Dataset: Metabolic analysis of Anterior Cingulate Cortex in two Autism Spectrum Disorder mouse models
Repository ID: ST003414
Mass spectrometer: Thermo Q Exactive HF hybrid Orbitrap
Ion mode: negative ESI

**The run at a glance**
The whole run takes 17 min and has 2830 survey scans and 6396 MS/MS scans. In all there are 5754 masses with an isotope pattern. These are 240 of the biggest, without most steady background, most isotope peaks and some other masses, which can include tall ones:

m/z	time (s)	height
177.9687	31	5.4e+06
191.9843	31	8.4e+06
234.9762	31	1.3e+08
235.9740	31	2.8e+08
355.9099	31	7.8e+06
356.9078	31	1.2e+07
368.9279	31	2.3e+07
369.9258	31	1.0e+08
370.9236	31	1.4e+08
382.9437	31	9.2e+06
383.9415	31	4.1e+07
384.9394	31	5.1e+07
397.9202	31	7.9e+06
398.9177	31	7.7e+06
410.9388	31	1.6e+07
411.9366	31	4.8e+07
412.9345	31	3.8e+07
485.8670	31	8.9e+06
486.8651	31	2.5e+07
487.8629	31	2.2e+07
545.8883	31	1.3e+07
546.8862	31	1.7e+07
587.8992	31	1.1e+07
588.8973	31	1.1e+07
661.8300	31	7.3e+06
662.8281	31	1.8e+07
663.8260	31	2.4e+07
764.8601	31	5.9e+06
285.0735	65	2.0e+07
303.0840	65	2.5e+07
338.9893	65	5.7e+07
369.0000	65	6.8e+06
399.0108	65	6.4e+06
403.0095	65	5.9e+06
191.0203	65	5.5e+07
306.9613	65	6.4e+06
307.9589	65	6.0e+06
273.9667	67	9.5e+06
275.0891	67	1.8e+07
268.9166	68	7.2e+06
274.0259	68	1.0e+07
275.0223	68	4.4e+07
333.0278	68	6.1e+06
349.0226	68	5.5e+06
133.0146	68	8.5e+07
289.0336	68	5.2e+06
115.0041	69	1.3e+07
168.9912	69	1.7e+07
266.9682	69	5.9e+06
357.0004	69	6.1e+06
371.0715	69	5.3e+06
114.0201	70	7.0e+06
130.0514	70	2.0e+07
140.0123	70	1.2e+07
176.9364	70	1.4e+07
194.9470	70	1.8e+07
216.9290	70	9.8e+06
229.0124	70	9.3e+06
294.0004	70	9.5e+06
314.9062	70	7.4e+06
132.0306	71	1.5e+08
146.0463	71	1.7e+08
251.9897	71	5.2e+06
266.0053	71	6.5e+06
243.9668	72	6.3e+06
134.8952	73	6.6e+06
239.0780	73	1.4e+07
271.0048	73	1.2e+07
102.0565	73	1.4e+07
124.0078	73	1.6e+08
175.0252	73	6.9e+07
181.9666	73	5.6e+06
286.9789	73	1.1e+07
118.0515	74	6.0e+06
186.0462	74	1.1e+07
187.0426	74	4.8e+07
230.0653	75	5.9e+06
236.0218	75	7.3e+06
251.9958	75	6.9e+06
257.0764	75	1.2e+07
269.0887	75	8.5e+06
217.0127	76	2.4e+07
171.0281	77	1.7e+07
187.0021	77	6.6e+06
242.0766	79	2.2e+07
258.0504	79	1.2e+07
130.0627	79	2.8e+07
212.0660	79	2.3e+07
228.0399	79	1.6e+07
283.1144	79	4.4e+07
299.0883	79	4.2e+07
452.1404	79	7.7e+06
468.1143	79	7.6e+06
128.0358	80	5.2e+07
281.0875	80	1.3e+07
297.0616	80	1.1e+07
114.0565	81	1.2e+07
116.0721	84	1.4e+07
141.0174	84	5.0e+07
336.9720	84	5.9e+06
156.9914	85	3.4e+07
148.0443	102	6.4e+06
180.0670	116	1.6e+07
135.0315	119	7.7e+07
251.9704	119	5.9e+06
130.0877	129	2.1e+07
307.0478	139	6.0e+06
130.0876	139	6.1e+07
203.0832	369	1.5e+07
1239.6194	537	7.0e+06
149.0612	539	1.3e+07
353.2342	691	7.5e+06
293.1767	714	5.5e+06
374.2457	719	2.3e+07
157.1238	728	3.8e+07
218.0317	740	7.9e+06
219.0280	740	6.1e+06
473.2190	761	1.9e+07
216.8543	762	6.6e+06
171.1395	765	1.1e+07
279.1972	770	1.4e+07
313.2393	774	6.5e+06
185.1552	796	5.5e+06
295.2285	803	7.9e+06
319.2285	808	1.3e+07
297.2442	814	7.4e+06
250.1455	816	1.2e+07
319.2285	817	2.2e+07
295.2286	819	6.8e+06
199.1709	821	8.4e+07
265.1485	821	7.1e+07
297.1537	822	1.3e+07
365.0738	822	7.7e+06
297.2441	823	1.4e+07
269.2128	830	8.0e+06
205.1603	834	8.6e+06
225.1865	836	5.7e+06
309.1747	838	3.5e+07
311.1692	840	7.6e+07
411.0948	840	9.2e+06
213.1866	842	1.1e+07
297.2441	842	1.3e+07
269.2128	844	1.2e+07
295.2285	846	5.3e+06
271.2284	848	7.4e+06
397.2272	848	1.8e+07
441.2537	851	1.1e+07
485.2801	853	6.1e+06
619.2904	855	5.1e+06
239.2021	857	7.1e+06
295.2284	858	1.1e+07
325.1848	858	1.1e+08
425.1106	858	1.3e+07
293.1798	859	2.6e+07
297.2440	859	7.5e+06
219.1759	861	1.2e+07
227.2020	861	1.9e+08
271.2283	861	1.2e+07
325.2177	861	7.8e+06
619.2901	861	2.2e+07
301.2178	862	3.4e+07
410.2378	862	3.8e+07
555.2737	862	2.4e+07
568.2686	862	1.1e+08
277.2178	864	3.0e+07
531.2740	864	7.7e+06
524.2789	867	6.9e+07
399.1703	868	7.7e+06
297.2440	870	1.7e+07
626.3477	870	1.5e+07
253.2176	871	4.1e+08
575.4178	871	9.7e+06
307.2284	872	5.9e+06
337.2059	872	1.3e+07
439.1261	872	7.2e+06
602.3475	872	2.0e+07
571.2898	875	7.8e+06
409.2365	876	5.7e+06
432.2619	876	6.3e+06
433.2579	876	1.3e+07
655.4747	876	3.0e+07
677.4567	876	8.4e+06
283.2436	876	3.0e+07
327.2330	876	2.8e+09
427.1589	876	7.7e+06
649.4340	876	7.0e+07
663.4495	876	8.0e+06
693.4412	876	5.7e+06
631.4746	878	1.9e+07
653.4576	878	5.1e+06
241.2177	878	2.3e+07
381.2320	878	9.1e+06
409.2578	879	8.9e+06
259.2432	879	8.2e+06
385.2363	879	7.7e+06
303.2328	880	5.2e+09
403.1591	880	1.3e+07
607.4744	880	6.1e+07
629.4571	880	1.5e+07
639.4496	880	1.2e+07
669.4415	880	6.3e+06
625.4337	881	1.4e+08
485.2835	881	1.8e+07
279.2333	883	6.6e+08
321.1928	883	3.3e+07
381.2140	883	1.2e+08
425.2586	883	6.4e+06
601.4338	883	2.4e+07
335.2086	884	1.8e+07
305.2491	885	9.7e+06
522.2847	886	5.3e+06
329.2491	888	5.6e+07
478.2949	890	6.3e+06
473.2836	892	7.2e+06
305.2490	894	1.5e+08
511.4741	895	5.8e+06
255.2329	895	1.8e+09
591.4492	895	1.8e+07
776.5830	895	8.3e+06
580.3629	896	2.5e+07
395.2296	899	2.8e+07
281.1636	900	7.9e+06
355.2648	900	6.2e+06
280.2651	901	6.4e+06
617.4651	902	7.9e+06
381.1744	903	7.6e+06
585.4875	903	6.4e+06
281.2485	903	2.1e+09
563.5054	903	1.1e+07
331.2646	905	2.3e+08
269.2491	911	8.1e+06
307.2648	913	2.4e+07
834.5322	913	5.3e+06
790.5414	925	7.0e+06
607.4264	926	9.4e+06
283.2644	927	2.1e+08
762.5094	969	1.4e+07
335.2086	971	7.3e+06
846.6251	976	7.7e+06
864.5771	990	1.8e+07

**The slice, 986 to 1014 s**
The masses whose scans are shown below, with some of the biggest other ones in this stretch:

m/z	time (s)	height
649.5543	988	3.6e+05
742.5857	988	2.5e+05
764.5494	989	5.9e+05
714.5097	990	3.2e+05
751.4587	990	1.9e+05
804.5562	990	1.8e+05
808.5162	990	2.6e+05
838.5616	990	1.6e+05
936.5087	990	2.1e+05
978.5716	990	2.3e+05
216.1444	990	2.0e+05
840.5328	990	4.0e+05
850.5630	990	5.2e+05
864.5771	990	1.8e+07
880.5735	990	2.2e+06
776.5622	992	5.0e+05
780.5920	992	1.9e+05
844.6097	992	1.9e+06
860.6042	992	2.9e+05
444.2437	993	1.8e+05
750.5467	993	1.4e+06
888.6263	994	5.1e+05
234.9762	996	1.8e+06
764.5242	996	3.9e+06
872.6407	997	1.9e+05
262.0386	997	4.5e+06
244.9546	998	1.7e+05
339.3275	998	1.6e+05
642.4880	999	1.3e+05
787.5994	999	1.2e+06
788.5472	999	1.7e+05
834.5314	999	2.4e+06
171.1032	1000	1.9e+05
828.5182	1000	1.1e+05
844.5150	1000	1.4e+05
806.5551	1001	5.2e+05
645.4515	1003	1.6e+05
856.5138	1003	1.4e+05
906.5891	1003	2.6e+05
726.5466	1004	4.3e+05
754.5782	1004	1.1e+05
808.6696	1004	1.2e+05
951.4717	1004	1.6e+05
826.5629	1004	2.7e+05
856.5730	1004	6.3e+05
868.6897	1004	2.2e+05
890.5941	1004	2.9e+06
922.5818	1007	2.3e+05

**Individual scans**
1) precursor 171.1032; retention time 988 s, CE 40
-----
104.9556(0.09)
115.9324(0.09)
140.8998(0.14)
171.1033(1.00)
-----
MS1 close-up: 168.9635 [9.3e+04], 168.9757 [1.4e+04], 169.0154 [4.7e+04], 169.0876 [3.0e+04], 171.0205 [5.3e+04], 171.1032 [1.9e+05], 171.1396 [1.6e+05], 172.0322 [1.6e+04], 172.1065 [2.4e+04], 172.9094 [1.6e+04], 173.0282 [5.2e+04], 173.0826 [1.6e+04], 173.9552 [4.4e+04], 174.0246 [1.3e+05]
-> Best ion formula, uncertain: C9H15O3-. The spectrum may be mixed.

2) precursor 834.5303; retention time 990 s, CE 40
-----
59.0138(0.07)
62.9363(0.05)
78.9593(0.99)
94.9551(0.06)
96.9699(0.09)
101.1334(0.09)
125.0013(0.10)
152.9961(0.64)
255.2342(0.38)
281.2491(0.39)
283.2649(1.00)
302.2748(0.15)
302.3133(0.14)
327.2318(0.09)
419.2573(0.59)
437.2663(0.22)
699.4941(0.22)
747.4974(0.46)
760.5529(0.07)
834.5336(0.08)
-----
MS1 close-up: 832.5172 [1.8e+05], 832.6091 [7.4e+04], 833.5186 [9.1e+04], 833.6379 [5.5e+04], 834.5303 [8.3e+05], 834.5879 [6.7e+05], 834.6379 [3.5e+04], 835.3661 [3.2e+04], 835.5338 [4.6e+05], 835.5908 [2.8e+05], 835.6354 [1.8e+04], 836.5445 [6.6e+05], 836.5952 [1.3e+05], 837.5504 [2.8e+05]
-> Fragments are those of a phosphatidylserine. Mass fits PS 18:0_22:6, C46H78NO10P, as [M-H]-.
Peak assignments: 59.0138 C2H3O2-; 78.9593 O3P-; 94.9551 O4P-; 96.9699 H2O4P-; 101.1334 C7H17-; 152.9961 C3H6O5P-; 255.2342 C16H31O2-; 281.2491 C18H33O2-; 283.2649 C18H35O2-; 327.2318 C15H36O5P-; 419.2573 C21H40O6P-; 747.4974 C43H72O8P- (C3H5NO2 lost); 834.5336 C46H77NO10P- (precursor)

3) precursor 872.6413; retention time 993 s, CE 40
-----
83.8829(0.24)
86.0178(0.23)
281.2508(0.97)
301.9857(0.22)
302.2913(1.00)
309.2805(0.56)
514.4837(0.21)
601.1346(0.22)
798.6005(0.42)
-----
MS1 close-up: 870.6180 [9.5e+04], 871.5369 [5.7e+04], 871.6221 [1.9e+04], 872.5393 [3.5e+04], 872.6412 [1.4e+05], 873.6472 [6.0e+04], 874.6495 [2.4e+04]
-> Fragments are those of a phosphatidylcholine. Mass fits PC 18:1_20:1, C46H88NO8P, as [M+CH3COO]-.
Peak assignments: 309.2805 C20H37O2-

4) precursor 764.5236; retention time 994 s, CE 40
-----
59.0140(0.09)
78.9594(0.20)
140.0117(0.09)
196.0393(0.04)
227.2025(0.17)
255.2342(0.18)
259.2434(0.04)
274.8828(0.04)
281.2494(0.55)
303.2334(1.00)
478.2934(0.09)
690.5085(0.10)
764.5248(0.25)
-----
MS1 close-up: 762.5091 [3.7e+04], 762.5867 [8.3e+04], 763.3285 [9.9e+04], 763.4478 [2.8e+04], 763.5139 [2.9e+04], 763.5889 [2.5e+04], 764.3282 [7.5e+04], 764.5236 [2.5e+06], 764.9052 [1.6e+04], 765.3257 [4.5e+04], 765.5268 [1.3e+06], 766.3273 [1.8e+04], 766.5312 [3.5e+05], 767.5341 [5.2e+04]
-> Fragments are those of a phosphatidylethanolamine. Mass fits PE 18:1_20:4, C43H76NO8P, as [M-H]-.
Peak assignments: 59.0140 C2H3O2-; 78.9594 O3P-; 140.0117 C2H7NO4P-; 227.2025 C14H27O2-; 255.2342 C16H31O2-; 281.2494 C18H33O2-; 303.2334 C20H31O2-; 764.5248 C43H75NO8P- (precursor)

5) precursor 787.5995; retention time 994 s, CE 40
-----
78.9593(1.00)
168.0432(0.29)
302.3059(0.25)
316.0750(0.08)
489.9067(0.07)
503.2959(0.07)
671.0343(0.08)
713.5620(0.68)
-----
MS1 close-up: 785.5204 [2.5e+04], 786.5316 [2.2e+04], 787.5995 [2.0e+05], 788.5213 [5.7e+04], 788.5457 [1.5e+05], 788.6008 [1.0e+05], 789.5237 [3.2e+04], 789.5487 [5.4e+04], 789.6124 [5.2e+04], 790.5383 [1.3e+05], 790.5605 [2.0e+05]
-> [M+CH3COO]- of SM 36:2;O2, C41H81N2O6P. Confidence 0.97.
Peak assignments: 78.9593 O3P-; 168.0432 C4H11NO4P-; 713.5620 C40H78N2O6P- (C3H6O2 lost)

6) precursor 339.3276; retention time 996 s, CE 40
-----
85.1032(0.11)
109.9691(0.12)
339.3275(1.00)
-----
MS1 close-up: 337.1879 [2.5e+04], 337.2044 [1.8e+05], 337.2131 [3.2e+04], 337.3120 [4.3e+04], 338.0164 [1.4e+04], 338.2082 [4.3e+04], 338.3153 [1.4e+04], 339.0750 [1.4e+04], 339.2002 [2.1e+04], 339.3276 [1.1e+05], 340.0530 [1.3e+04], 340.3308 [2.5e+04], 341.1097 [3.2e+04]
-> Best ion formula, uncertain: C22H43O2-. A better scan would help confirm this.

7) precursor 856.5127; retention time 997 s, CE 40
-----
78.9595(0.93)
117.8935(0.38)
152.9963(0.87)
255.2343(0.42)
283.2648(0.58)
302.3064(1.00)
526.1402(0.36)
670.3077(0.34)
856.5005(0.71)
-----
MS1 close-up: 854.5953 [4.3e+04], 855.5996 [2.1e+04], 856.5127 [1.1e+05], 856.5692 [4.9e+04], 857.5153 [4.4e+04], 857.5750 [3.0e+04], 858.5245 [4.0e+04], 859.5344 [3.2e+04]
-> Appears at about the same time as scan 2, and the two masses fit one molecule, C46H78NO10P, as [M-H]- there and [M+Na-2H]- here. Tentatively the lipid PS 40:6 (C46H78NO10P, [M+Na-2H]-). This ion alone may not settle the call. Confidence 0.63.
Peak assignments: 78.9595 O3P-; 255.2343 C16H31O2-; 283.2648 C18H35O2-; 302.3064 C18H40NO2-

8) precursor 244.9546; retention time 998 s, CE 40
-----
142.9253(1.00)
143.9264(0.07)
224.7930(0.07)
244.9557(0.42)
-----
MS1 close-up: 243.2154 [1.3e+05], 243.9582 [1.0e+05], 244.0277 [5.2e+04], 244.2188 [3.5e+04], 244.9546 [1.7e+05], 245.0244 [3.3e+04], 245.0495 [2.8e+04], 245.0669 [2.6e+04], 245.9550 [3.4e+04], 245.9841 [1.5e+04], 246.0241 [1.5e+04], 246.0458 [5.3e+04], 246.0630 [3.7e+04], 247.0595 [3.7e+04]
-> Likely inorganic or metal-containing ion. A better scan would help confirm this. Confidence 0.78.

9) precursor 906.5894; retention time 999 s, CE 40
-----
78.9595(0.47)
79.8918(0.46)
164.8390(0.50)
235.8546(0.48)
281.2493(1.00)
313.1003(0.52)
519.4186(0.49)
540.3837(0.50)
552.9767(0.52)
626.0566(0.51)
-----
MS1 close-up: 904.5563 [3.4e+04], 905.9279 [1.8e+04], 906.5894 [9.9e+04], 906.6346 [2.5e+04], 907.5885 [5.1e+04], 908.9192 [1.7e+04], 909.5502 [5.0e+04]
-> Best ion formula, uncertain: C50H85NO11P-. Confidence 0.72.
Peak assignments: 78.9595 O3P-; 281.2493 C18H33O2-; 313.1003 C18H18O3P-; 519.4186 C29H60O5P-; 540.3837 C30H55NO5P-
Chance of each structure for C49H84NO9P [M+HCOO]-: CCC=CCC=CCC=CCC=CCC=CCC=CCCC(=O)NCCOP(=O)(O)OCC(COC(=O)CCC)OC(=O)CCCCCCCCCCCCCCCCC 0.11; none of these 0.89

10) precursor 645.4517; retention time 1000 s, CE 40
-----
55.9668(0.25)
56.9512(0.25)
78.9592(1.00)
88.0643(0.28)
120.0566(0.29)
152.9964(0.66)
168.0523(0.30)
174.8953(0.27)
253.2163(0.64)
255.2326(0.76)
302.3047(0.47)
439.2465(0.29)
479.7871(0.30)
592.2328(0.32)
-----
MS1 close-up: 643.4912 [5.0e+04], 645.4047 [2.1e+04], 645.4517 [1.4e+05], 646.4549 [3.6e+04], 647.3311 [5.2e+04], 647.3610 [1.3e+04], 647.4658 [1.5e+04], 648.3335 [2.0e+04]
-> Likely the lipid PA 32:1 (C35H67O8P, [M-H]-).

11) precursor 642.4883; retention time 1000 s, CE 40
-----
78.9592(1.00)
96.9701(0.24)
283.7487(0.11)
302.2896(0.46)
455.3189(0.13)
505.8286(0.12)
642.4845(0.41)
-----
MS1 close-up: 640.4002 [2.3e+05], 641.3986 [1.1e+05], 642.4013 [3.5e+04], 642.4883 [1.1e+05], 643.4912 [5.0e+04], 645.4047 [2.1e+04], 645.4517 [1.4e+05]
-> C36H69NO6P-; most likely C36H70NO6P as [M-H]-. No structure assigned. Confidence 0.91.
Peak assignments: 78.9592 O3P-; 96.9701 H2O4P-; 455.3189 C25H46NO4P-•; 642.4845 C36H69NO6P- (precursor)

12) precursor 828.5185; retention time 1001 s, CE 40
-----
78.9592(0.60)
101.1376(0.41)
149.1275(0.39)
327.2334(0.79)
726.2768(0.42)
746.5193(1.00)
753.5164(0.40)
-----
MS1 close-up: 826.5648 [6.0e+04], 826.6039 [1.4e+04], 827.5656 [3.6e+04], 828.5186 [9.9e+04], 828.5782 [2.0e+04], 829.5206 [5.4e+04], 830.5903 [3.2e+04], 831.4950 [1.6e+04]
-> Best ion formula, uncertain: C45H76NNaO9P-. This ion alone may not settle the call.

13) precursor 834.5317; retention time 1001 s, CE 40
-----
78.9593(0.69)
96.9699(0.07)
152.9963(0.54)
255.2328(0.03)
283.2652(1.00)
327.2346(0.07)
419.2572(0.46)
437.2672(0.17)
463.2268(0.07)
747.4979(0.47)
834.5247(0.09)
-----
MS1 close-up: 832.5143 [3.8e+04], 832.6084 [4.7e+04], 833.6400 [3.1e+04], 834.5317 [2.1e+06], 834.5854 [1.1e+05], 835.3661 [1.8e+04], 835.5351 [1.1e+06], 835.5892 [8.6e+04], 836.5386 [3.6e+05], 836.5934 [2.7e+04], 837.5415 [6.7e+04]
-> Fragments are those of a phosphatidylserine. Mass fits PS 18:0_22:6, C46H78NO10P, as [M-H]-.
Peak assignments: 78.9593 O3P-; 96.9699 H2O4P-; 152.9963 C3H6O5P-; 283.2652 C18H35O2-; 327.2346 C22H31O2-; 419.2572 C21H40O6P-; 437.2672 C21H42O7P-; 463.2268 C25H36O6P-; 747.4979 C43H72O8P- (C3H5NO2 lost); 834.5247 C46H77NO10P- (precursor)

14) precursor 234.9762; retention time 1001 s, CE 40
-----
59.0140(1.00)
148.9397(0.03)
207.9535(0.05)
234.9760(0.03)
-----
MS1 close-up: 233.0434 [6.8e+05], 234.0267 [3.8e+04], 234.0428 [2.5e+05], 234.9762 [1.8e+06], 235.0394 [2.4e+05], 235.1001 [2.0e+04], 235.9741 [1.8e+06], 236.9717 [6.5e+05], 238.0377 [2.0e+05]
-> Ranked ion formulas (unconfirmed): C6H4ClN2O6- 0.09.

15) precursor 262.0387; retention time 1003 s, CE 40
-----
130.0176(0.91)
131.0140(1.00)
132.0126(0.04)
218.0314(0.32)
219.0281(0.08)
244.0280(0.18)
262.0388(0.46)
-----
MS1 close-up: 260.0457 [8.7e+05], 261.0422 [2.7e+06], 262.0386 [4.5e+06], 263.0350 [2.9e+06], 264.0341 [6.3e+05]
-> Likely metal adduct ion. Confidence 0.60.

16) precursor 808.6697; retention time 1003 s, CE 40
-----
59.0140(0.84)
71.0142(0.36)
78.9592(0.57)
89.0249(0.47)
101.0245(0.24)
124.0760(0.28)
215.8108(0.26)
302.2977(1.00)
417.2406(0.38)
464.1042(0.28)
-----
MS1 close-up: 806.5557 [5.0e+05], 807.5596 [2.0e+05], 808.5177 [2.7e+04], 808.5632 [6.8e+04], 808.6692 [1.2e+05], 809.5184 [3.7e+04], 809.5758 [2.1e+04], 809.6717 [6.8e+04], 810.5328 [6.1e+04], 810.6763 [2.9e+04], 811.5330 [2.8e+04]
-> Best ion formula, uncertain: C48H90NO8-.

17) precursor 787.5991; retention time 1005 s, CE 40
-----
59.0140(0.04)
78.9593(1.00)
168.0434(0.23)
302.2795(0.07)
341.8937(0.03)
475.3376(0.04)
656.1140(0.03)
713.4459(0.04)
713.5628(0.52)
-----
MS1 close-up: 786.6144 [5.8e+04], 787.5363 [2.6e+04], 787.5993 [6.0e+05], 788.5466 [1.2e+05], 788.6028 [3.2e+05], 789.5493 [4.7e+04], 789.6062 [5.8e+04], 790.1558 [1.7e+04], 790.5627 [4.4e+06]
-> [M+CH3COO]- of SM 36:2;O2, C41H81N2O6P. Confidence 0.99.
Peak assignments: 78.9593 O3P-; 168.0434 C4H11NO4P-; 713.5628 C40H78N2O6P- (C3H6O2 lost)

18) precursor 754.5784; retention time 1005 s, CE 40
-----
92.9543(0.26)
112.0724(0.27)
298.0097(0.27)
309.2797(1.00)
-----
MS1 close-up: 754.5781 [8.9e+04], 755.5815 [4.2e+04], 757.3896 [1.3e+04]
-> Best ion formula, uncertain: C43H81NO7P-.

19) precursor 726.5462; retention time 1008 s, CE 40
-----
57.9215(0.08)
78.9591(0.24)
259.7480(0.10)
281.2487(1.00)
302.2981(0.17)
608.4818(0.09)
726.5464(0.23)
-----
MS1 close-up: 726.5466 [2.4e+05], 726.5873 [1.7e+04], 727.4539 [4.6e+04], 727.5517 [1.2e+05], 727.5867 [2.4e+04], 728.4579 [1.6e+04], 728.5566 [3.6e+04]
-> C41H77NO7P-; most likely C41H78NO7P as [M-H]-. No structure assigned. A better scan would help confirm this. Confidence 0.75.
Peak assignments: 78.9591 O3P-; 281.2487 C18H33O2-; 608.4818 C36H67NO4P-; 726.5464 C41H77NO7P- (precursor)

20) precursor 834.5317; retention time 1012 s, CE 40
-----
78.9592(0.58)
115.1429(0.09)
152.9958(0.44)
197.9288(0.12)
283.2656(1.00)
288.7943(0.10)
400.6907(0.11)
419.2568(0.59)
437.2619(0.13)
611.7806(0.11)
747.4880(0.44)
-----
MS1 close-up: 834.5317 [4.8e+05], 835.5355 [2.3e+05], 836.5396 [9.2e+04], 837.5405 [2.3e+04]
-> C46H77NO10P-; most likely C46H78NO10P as [M-H]-. No structure assigned. Confidence 0.93. Likely class: Glycerophospholipids.
Peak assignments: 78.9592 O3P-; 152.9958 C3H6O5P-; 283.2656 C18H35O2-; 419.2568 C21H40O6P-

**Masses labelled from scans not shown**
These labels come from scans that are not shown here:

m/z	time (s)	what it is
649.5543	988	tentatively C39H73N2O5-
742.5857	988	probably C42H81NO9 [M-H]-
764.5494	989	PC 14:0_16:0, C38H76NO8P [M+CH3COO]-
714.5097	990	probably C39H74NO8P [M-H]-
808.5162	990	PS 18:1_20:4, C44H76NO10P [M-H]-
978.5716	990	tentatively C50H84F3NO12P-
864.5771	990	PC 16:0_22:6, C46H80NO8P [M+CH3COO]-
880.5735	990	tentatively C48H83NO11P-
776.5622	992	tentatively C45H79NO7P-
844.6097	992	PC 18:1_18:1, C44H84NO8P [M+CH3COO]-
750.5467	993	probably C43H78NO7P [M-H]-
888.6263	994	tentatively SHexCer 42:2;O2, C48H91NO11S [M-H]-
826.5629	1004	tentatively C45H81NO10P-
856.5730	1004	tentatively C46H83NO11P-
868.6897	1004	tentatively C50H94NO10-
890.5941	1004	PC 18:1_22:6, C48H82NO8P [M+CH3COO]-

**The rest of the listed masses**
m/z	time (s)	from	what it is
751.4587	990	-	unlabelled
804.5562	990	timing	probably [M-H]- of the molecule that gives 864.5771 (PC 16:0_22:6)
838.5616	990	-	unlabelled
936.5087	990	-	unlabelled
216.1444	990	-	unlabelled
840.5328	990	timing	probably [M+Cl]- of the molecule that gives 864.5771 (PC 16:0_22:6)
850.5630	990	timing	probably [M+HCOO]- of the molecule that gives 864.5771 (PC 16:0_22:6)
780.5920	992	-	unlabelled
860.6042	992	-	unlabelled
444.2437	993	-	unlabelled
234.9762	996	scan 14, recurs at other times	unlabelled (perhaps background, or a peak's tail)
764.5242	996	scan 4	PE 18:1_20:4, C43H76NO8P [M-H]-
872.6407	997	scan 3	PC 18:1_20:1, C46H88NO8P [M+CH3COO]-
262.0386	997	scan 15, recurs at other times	probably a metal adduct ion (perhaps background, or a peak's tail)
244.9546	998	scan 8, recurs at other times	probably an inorganic or metal-containing ion (perhaps background, or a peak's tail)
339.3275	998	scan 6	tentatively C22H43O2-
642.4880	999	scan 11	probably C36H70NO6P [M-H]-
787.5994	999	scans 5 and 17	SM 36:2;O2, C41H81N2O6P [M+CH3COO]-
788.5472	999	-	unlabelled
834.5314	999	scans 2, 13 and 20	PS 18:0_22:6, C46H78NO10P [M-H]-
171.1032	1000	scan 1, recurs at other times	tentatively C9H15O3- (the spectrum may be mixed) (perhaps background, or a peak's tail)
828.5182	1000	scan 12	tentatively C45H76NNaO9P-
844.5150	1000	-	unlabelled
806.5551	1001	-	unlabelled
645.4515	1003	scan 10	likely PA 32:1, C35H67O8P [M-H]-
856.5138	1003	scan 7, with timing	probably [M+Na-2H]- of the molecule that gives 834.5314 (PS 18:0_22:6)
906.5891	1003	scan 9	tentatively C50H85NO11P-
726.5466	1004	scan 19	probably C41H78NO7P [M-H]-
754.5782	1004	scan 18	tentatively C43H81NO7P-
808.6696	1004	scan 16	tentatively C48H90NO8-
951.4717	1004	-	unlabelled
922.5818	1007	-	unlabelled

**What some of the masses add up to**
- At 990 s, 4 masses probably come from one molecule, PC 16:0_22:6 (C46H80NO8P): 864.5771 [M+CH3COO]-, 804.5562 [M-H]-, 850.5630 [M+HCOO]- and 840.5328 [M+Cl]-.
- At 999 s, 2 masses probably come from one molecule, PS 18:0_22:6 (C46H78NO10P): 834.5314 [M-H]- and 856.5138 [M+Na-2H]-.